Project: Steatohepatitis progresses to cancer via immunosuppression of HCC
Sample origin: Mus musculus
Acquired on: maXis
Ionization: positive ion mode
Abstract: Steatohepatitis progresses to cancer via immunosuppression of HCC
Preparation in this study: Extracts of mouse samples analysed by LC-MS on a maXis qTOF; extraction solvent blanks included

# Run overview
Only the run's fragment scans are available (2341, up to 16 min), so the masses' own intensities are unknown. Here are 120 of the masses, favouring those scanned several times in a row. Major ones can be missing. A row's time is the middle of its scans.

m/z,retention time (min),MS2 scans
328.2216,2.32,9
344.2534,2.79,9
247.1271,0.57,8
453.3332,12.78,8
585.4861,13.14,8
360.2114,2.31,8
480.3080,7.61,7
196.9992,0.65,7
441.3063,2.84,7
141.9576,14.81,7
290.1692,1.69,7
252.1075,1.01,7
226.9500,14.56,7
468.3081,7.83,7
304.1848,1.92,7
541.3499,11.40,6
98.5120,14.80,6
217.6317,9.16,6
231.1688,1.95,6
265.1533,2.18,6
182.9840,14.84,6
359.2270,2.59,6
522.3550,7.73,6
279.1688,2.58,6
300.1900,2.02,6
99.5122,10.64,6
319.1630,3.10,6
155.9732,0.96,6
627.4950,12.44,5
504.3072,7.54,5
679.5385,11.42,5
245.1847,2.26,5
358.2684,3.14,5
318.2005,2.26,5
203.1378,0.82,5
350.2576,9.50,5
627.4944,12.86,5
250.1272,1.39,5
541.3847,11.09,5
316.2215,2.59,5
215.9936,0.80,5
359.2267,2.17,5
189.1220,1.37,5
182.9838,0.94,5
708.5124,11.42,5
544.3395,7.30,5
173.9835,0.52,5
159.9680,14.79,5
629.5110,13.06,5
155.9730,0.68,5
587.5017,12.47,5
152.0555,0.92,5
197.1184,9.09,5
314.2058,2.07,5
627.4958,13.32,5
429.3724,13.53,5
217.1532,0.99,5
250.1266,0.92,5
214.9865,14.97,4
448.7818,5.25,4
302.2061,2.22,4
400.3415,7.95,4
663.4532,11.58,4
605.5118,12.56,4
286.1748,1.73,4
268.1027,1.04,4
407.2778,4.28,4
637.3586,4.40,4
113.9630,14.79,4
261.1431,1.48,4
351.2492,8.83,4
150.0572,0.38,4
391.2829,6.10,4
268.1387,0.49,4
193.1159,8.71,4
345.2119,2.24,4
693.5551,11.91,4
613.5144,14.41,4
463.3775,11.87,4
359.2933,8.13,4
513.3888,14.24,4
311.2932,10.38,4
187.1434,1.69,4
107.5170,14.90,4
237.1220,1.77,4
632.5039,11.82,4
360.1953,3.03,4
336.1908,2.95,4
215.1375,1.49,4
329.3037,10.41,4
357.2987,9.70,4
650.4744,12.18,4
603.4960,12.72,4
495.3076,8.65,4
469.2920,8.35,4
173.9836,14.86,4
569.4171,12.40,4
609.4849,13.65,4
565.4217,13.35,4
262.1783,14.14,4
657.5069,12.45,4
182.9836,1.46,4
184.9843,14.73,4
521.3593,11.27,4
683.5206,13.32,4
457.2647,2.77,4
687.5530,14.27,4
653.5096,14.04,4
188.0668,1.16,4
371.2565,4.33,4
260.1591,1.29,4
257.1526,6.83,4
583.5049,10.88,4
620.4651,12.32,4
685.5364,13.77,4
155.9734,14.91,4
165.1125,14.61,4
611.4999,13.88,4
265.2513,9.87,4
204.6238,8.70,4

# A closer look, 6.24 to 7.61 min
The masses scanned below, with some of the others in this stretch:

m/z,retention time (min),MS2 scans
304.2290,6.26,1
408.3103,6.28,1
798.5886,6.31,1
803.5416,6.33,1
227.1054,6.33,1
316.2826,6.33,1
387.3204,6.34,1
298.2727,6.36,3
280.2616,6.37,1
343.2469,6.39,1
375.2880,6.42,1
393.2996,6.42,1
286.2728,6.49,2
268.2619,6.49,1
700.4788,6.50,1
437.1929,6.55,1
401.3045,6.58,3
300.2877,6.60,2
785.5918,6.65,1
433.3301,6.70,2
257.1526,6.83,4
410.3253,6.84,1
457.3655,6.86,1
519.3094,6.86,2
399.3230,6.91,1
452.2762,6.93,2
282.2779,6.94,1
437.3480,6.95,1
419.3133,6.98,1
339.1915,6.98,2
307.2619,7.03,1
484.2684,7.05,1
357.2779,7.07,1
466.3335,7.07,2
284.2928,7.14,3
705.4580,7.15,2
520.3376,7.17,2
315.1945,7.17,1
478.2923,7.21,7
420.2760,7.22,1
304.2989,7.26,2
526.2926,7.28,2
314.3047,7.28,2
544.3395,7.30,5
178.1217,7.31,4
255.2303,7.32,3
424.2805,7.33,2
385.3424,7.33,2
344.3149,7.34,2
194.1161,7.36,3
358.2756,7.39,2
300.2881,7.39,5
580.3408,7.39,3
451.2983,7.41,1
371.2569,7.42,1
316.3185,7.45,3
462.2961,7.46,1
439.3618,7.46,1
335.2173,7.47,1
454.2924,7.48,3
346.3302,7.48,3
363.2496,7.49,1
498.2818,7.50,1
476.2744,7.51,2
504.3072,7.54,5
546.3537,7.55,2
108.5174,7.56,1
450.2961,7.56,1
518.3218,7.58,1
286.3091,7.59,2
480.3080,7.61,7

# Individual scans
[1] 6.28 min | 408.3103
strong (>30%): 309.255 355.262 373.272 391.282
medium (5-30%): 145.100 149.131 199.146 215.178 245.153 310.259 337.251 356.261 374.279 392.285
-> Tentatively 12-Ketolithocholic acid, CC(CCC(=O)O)C1CCC2C3CCC4CC(O)CCC4(C)C3CC(=O)C12C (C24H38O4, [M+NH4]+). Confidence 0.56.
Ranked candidates for C24H38O4 [M+NH4]+:
0.56 12-Ketolithocholic acid, CC(CCC(=O)O)C1CCC2C3CCC4CC(O)CCC4(C)C3CC(=O)C12C
0.07 7beta-Hydroxy-12-oxo-5beta-cholan-24-oic Acid, CC(CCC(=O)O)C1CCC2C3C(O)CC4CCCCC4(C)C3CC(=O)C12C
0.06 3a,7k-chenodeoxy-cholic-acid, CC(CCC(=O)O)C1CCC2C3C(=O)CC4CC(O)CCC4(C)C3CCC12C
0.31 not listed
Fragment ions:
391.282 = C24H39O4+ (loss of NH3)
373.272 = C24H37O3+ (loss of H2O + NH3)
355.262 = C24H35O2+ (loss of 2 H2O + NH3)
337.251 = C24H33O+
309.255 = C23H33+
215.178 = C16H23+
199.146 = C15H19+
149.131 = C11H17+
145.100 = C11H13+

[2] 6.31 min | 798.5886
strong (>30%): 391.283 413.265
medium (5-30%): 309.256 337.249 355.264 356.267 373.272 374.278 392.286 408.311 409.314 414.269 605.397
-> Appears at about the same time as scan 1, and together they fit one molecule, C24H38O4, as [M+NH4]+ there and [2M+NH4]+ here. That would make the ion C48H80NO8+.
Fragment ions:
605.397 = C35H57O8+
413.265 = C26H37O4+
408.311 = C24H42NO4+
391.283 = C24H39O4+
373.272 = C24H37O3+
355.264 = C24H35O2+
337.249 = C24H33O+
309.256 = C23H33+

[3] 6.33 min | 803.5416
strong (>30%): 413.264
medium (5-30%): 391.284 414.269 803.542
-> Comes out with scan 1, and the two masses fit one molecule, C24H38O4, as [M+NH4]+ there and [2M+Na]+ here. The ion is then C48H76NaO8+.

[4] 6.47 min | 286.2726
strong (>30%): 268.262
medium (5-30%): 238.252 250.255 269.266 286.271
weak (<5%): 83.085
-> Composition C17H36NO2+; not identified further. Confidence 1.00.
Fragment ions:
286.271 = precursor
268.262 = C17H34NO+ (loss of H2O)
238.252 = C16H32N+ (loss of CH4O2)
83.085 = C6H11+

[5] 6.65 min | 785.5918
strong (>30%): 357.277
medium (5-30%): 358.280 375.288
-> Composition C48H81O8+; not identified further. Confidence 1.00.
Fragment ions:
375.288 = C24H39O3+
357.277 = C24H37O2+

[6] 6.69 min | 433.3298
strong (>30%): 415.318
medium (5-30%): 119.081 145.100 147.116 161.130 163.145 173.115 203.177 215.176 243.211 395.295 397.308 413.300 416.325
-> Composition C27H45O4+; not identified further. Confidence 0.98.
Fragment ions:
415.318 = C27H43O3+ (loss of H2O)
397.308 = C27H41O2+ (loss of 2 H2O)
243.211 = C18H27+
215.176 = C16H23+
203.177 = C15H23+
173.115 = C9H17O3+
147.116 = C11H15+
145.100 = C11H13+

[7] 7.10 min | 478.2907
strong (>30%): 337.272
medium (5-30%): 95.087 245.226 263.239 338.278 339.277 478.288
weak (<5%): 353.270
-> [M+H]+ of LPE 18:2, C23H44NO7P (rule-based lipid annotation).
Fragment ions:
478.288 = precursor
353.270 = C21H37O4+
337.272 = C21H37O3+
245.226 = C18H29+
95.087 = C7H11+

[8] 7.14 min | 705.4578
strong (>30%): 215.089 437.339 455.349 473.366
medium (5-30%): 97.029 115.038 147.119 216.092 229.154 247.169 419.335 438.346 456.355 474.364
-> Best ion formula, uncertain: C40H65O10+. Confidence 0.57.
Fragment ions:
455.349 = C30H47O3+
437.339 = C30H45O2+
419.335 = C23H47O6+
247.169 = C16H23O2+
215.089 = C10H15O5+
115.038 = C5H7O3+
97.029 = C5H5O2+

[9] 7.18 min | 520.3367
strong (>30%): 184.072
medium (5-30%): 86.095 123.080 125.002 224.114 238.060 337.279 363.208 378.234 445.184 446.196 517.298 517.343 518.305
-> Composition C26H51NO7P+; not identified further. Confidence 0.91. Likely class: Glycerophospholipids.
Fragment ions:
238.060 = C11H13NO3P+
184.072 = C5H15NO4P+
123.080 = C8H11O+
86.095 = C5H12N+

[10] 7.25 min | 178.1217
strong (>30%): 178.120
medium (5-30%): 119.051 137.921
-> Best ion formula, uncertain: C11H16NO+. A better scan would help confirm this.

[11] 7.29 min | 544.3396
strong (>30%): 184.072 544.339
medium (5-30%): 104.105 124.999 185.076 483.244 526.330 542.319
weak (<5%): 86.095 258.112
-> Likely the lipid LPC 20:4 (C28H50NO7P, [M+H]+). Confidence 0.70.
Fragment ions:
544.339 = precursor
526.330 = C28H49NO6P+ (loss of H2O)
184.072 = C5H15NO4P+
124.999 = C2H6O4P+
86.095 = C5H12N+

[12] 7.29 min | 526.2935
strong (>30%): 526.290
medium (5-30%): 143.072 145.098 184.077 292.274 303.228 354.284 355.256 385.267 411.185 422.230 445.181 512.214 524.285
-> Best ion formula, uncertain: C27H45NO7P+. A better scan would help confirm this.

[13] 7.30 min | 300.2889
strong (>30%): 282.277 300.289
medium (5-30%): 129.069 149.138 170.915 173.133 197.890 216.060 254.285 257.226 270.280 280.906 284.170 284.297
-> Composition C18H38NO2+; not identified further.

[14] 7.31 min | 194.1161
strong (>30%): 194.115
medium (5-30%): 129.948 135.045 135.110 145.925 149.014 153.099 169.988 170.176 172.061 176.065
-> Composition C11H16NO2+; not identified further. A better scan would help confirm this.

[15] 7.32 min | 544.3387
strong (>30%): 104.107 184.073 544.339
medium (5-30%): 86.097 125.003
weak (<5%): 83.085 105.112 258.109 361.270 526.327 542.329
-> LPC 20:4, C28H50NO7P, [M+H]+; lysophosphatidylcholine by its class-specific fragments.
Fragment ions:
544.339 = precursor
526.327 = C28H49NO6P+ (loss of H2O)
361.270 = C23H37O3+
104.107 = C5H14NO+
86.097 = C5H12N+
83.085 = C6H11+

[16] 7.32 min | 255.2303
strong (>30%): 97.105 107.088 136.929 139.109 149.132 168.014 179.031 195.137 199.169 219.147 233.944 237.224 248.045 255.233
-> Composition C16H31O2+; not identified further. A better scan would help confirm this. Some main peaks are unassigned, so the spectrum may be mixed.

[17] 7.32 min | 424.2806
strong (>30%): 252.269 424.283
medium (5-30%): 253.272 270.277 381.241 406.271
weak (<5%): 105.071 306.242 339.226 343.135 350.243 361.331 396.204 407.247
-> Best ion formula, uncertain: C20H43NO6P+. Confidence 0.59.
Fragment ions:
424.283 = precursor
406.271 = C20H41NO5P+ (loss of H2O)
381.241 = C18H38O6P+ (loss of C2H5N)
350.243 = C17H37NO4P+ (loss of C3H6O2)
339.226 = C16H36O5P+ (loss of C4H7NO)
306.242 = C19H32NO2+
270.277 = C17H36NO+
252.269 = C17H34N+
105.071 = C8H9+

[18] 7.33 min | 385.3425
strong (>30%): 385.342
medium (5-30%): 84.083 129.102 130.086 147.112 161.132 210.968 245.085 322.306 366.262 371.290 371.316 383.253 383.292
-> Composition C22H45N2O3+; not identified further. A better scan would help confirm this.

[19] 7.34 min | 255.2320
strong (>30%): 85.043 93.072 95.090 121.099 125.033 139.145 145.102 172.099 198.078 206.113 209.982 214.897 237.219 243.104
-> Composition C16H31O2+; not identified further. A better scan would help confirm this. Some main peaks are unassigned, so the spectrum may be mixed.

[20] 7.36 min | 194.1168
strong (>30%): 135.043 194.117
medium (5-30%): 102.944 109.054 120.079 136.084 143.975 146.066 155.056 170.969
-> Ion C11H16NO2+, likely [M+H]+ of C11H15NO2; structure open. Confidence 0.81.
Fragment ions:
194.117 = precursor
135.043 = C8H7O2+ (loss of C3H9N)
120.079 = C8H10N+ (loss of C3H6O2)

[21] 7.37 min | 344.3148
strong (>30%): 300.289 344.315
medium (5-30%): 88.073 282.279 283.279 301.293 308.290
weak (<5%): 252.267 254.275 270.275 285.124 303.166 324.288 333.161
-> Composition C20H42NO3+; not identified further. Confidence 1.00.
Ranked candidates for C20H41NO3 [M+H]+:
0.10 4-(hydroxymethyl)-2-methyl-6-tetradecyl-1,3-oxazinan-5-ol, CCCCCCCCCCCCCCC1OC(C)NC(CO)C1O
0.90 not listed
Fragment ions:
344.315 = precursor
308.290 = C20H38NO+ (loss of 2 H2O)
300.289 = C18H38NO2+ (loss of C2H4O)
282.279 = C18H36NO+ (loss of C2H6O2)
270.275 = C17H36NO+ (loss of C3H6O2)
252.267 = C17H34N+ (loss of C3H8O3)

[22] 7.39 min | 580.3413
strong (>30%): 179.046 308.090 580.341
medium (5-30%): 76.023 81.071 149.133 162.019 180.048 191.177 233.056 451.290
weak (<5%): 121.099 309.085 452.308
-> [M+H]+ of C30H49N3O6S; a weak lead is CC(C)=CCCC(C)=CCCC(C)=CCCC(C)=CCSCC(NC(=O)CCC(N)C(=O)O)C(=O)NCC(=O)O or something close to it. Confidence 0.60.
Fragment ions:
580.341 = precursor
309.085 = C17H13N2O4+
191.177 = C14H23+
149.133 = C11H17+
121.099 = C9H13+
81.071 = C6H9+
76.023 = C2H6NS+

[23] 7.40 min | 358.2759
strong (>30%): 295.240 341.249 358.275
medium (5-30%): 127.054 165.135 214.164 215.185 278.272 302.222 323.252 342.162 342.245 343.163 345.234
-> Best ion formula, uncertain: C20H40NO2S+. A better scan would help confirm this.

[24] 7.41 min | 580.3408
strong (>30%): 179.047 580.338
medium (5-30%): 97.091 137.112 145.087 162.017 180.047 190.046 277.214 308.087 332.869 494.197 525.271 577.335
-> Best ion formula, uncertain: C30H50N3O6S+. A better scan would help confirm this. Confidence 0.73.
Ranked candidates for C30H49N3O6S [M+H]+:
0.24 CC(C)=CCCC(C)=CCCC(C)=CCCC(C)=CCNC(CCC(=O)NC(CS)C(=O)NCC(=O)O)C(=O)O
0.14 CC(C)=CCCC(C)=CCCC(C)=CCCC(C)=CCSCC(NC(=O)CCC(N)C(=O)O)C(=O)NCC(=O)O
0.62 not listed
Fragment ions:
580.338 = precursor
277.214 = C18H29O2+
180.047 = C9H10NOS+

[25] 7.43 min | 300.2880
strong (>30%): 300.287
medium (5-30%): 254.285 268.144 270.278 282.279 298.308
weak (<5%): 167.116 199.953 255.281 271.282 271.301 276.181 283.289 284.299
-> Composition C18H38NO2+; not identified further.

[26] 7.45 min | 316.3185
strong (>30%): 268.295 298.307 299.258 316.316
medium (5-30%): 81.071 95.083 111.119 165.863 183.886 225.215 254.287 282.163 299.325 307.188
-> Best ion formula, uncertain: C19H42NO2+.

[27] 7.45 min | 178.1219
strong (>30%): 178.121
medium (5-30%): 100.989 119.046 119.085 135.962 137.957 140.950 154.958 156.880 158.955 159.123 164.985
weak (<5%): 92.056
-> Composition C11H16NO+; not identified further. A better scan would help confirm this.

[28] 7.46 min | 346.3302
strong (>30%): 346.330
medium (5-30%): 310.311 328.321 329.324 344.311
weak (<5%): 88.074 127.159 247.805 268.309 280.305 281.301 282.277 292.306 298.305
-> Best ion formula, uncertain: C20H44NO3+. Confidence 0.68.
Fragment ions:
346.330 = precursor
328.321 = C20H42NO2+ (loss of H2O)
310.311 = C20H40NO+ (loss of 2 H2O)
298.305 = C19H40NO+ (loss of CH4O2)
282.277 = C18H36NO+
88.074 = C4H10NO+

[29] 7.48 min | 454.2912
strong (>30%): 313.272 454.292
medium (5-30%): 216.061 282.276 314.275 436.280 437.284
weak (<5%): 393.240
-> Lipid: LPE 16:0 (C21H44NO7P, [M+H]+). Branching and the place of the chain on the backbone are not determined.
Fragment ions:
454.292 = precursor
436.280 = C21H43NO6P+ (loss of H2O)
393.240 = C19H38O6P+ (loss of C2H7NO)
313.272 = C19H37O3+
282.276 = C18H36NO+
216.061 = C5H15NO6P+

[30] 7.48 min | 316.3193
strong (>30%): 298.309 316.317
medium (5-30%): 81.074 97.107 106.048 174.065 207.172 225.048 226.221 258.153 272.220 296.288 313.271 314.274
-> Best ion formula, uncertain: C19H42NO2+.

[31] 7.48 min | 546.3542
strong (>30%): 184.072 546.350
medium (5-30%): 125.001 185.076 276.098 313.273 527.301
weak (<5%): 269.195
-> Ion C28H53NO7P+, likely [M+H]+ of C28H52NO7P; structure open. Confidence 0.88.
Fragment ions:
546.350 = precursor
313.273 = C19H37O3+
184.072 = C5H15NO4P+
125.001 = C2H6O4P+

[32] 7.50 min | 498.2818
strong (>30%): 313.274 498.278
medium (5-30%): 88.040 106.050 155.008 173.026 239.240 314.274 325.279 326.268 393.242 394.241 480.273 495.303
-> Tentatively the lipid LPS 16:0 (C22H44NO9P, [M+H]+). Confidence 0.64.
Fragment ions:
498.278 = precursor
480.273 = C22H43NO8P+ (loss of H2O)
326.268 = C19H36NO3+
313.274 = C19H37O3+
155.008 = C3H8O5P+
106.050 = C3H8NO3+
88.040 = C3H6NO2+

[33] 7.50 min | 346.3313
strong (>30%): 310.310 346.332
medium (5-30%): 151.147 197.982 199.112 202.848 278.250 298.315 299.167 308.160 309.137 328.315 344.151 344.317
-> Composition C20H44NO3+; not identified further. A better scan would help confirm this.

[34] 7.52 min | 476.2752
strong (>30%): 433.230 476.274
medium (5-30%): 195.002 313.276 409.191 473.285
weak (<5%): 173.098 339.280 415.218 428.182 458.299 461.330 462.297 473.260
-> Elutes with scan 29, and together they fit one molecule, C21H44NO7P, as [M+H]+ there and [M+Na]+ here. Likely the lipid LPE 16:0 (C21H44NO7P, [M+Na]+). Confidence 0.79.
Fragment ions:
476.274 = precursor
433.230 = C19H39NaO7P+ (loss of C2H5N)
415.218 = C19H37NaO6P+ (loss of C2H7NO)
195.002 = C3H9NaO6P+

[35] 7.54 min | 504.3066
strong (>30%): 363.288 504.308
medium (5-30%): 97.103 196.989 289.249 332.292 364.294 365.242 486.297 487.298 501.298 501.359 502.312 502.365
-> lysophosphatidylethanolamine; LPE 20:3; C25H46NO7P; [M+H]+.
Fragment ions:
504.308 = precursor
486.297 = C25H45NO6P+ (loss of H2O)
365.242 = C18H38O5P+
363.288 = C23H39O3+
332.292 = C22H38NO+
289.249 = C20H33O+

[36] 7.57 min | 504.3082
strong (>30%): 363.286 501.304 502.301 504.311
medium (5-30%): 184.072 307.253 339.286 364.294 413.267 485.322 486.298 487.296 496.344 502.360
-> Best ion formula, uncertain: C25H47NO7P+. Confidence 0.88.
Fragment ions:
504.311 = precursor
486.298 = C25H45NO6P+ (loss of H2O)
364.294 = C19H43NO3P+
363.286 = C23H39O3+
339.286 = C21H39O3+
184.072 = C5H15NO4P+

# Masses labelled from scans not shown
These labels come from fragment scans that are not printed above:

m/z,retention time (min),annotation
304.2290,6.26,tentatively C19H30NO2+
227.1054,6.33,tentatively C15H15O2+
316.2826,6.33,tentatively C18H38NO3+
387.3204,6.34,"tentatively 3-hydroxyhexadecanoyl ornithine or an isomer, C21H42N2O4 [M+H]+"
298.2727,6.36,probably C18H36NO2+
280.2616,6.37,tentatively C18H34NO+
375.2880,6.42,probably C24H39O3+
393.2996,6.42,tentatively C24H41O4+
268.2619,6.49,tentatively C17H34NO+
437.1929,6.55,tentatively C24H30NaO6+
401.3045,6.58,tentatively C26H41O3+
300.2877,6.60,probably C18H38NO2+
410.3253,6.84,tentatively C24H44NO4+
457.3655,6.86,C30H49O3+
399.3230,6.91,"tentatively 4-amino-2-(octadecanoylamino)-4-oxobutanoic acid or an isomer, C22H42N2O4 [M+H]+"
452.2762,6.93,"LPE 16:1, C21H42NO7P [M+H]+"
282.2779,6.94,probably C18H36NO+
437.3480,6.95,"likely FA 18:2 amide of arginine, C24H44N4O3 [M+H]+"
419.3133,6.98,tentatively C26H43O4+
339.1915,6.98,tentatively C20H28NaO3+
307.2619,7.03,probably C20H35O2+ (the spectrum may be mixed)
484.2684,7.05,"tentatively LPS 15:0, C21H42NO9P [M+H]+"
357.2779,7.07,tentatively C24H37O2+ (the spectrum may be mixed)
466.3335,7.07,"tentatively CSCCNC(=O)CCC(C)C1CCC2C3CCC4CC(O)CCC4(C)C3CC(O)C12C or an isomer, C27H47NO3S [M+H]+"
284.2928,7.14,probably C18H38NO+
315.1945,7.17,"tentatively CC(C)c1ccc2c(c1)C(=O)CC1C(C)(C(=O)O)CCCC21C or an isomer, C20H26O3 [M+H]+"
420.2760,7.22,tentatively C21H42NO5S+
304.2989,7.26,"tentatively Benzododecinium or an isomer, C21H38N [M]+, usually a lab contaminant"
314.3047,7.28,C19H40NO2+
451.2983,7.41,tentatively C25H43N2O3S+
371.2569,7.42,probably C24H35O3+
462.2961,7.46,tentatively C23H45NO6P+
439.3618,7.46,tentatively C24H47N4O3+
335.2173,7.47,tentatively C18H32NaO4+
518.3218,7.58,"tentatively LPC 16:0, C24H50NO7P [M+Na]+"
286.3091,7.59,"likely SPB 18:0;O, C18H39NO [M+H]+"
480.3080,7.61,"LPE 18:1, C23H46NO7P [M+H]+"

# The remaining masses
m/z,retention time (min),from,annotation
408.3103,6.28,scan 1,"tentatively 12-Ketolithocholic acid, C24H38O4 [M+NH4]+"
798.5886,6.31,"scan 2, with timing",probably [2M+NH4]+ of the molecule that gives 408.3103 (tentatively 12-Ketolithocholic acid)
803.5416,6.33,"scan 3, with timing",probably [2M+Na]+ of the molecule that gives 408.3103 (tentatively 12-Ketolithocholic acid)
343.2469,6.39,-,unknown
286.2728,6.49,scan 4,C17H36NO2+
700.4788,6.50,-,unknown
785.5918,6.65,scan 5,C48H81O8+
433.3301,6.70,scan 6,C27H45O4+
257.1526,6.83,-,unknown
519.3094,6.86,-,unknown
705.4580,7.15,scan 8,tentatively C40H65O10+
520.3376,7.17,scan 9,C26H51NO7P+
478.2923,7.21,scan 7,"LPE 18:2, C23H44NO7P [M+H]+"
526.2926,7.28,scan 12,tentatively C27H45NO7P+
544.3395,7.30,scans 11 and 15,"likely LPC 20:4, C28H50NO7P [M+H]+"
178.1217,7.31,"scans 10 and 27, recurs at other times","tentatively C11H16NO+ (perhaps background, or a peak's tail)"
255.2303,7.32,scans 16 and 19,probably C16H31O2+ (the spectrum may be mixed)
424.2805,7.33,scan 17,tentatively C20H43NO6P+
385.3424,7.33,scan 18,probably C22H45N2O3+
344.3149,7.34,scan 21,C20H42NO3+
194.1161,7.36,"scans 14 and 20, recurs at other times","probably C11H15NO2 [M+H]+ (perhaps background, or a peak's tail)"
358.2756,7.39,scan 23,tentatively C20H40NO2S+
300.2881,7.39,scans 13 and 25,probably C18H38NO2+
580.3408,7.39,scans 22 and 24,"tentatively CC(C)=CCCC(C)=CCCC(C)=CCCC(C)=CCSCC(NC(=O)CCC(N)C(=O)O)C(=O)NCC(=O)O or an isomer, C30H49N3O6S [M+H]+"
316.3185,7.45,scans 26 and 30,tentatively C19H42NO2+
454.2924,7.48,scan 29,"LPE 16:0, C21H44NO7P [M+H]+"
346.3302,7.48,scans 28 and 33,tentatively C20H44NO3+
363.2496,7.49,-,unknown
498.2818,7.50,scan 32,"tentatively LPS 16:0, C22H44NO9P [M+H]+"
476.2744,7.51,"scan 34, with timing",probably [M+Na]+ of the molecule that gives 454.2924 (LPE 16:0)
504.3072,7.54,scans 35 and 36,"LPE 20:3, C25H46NO7P [M+H]+"
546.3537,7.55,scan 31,probably C28H52NO7P [M+H]+
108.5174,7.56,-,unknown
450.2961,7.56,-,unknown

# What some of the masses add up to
- At 6.28 min, 3 masses probably come from one molecule, tentatively 12-Ketolithocholic acid (C24H38O4): 408.3103 [M+NH4]+, 803.5416 [2M+Na]+ and 798.5886 [2M+NH4]+.
- At 7.48 min, 2 masses probably come from one molecule, LPE 16:0 (C21H44NO7P): 454.2924 [M+H]+ and 476.2744 [M+Na]+.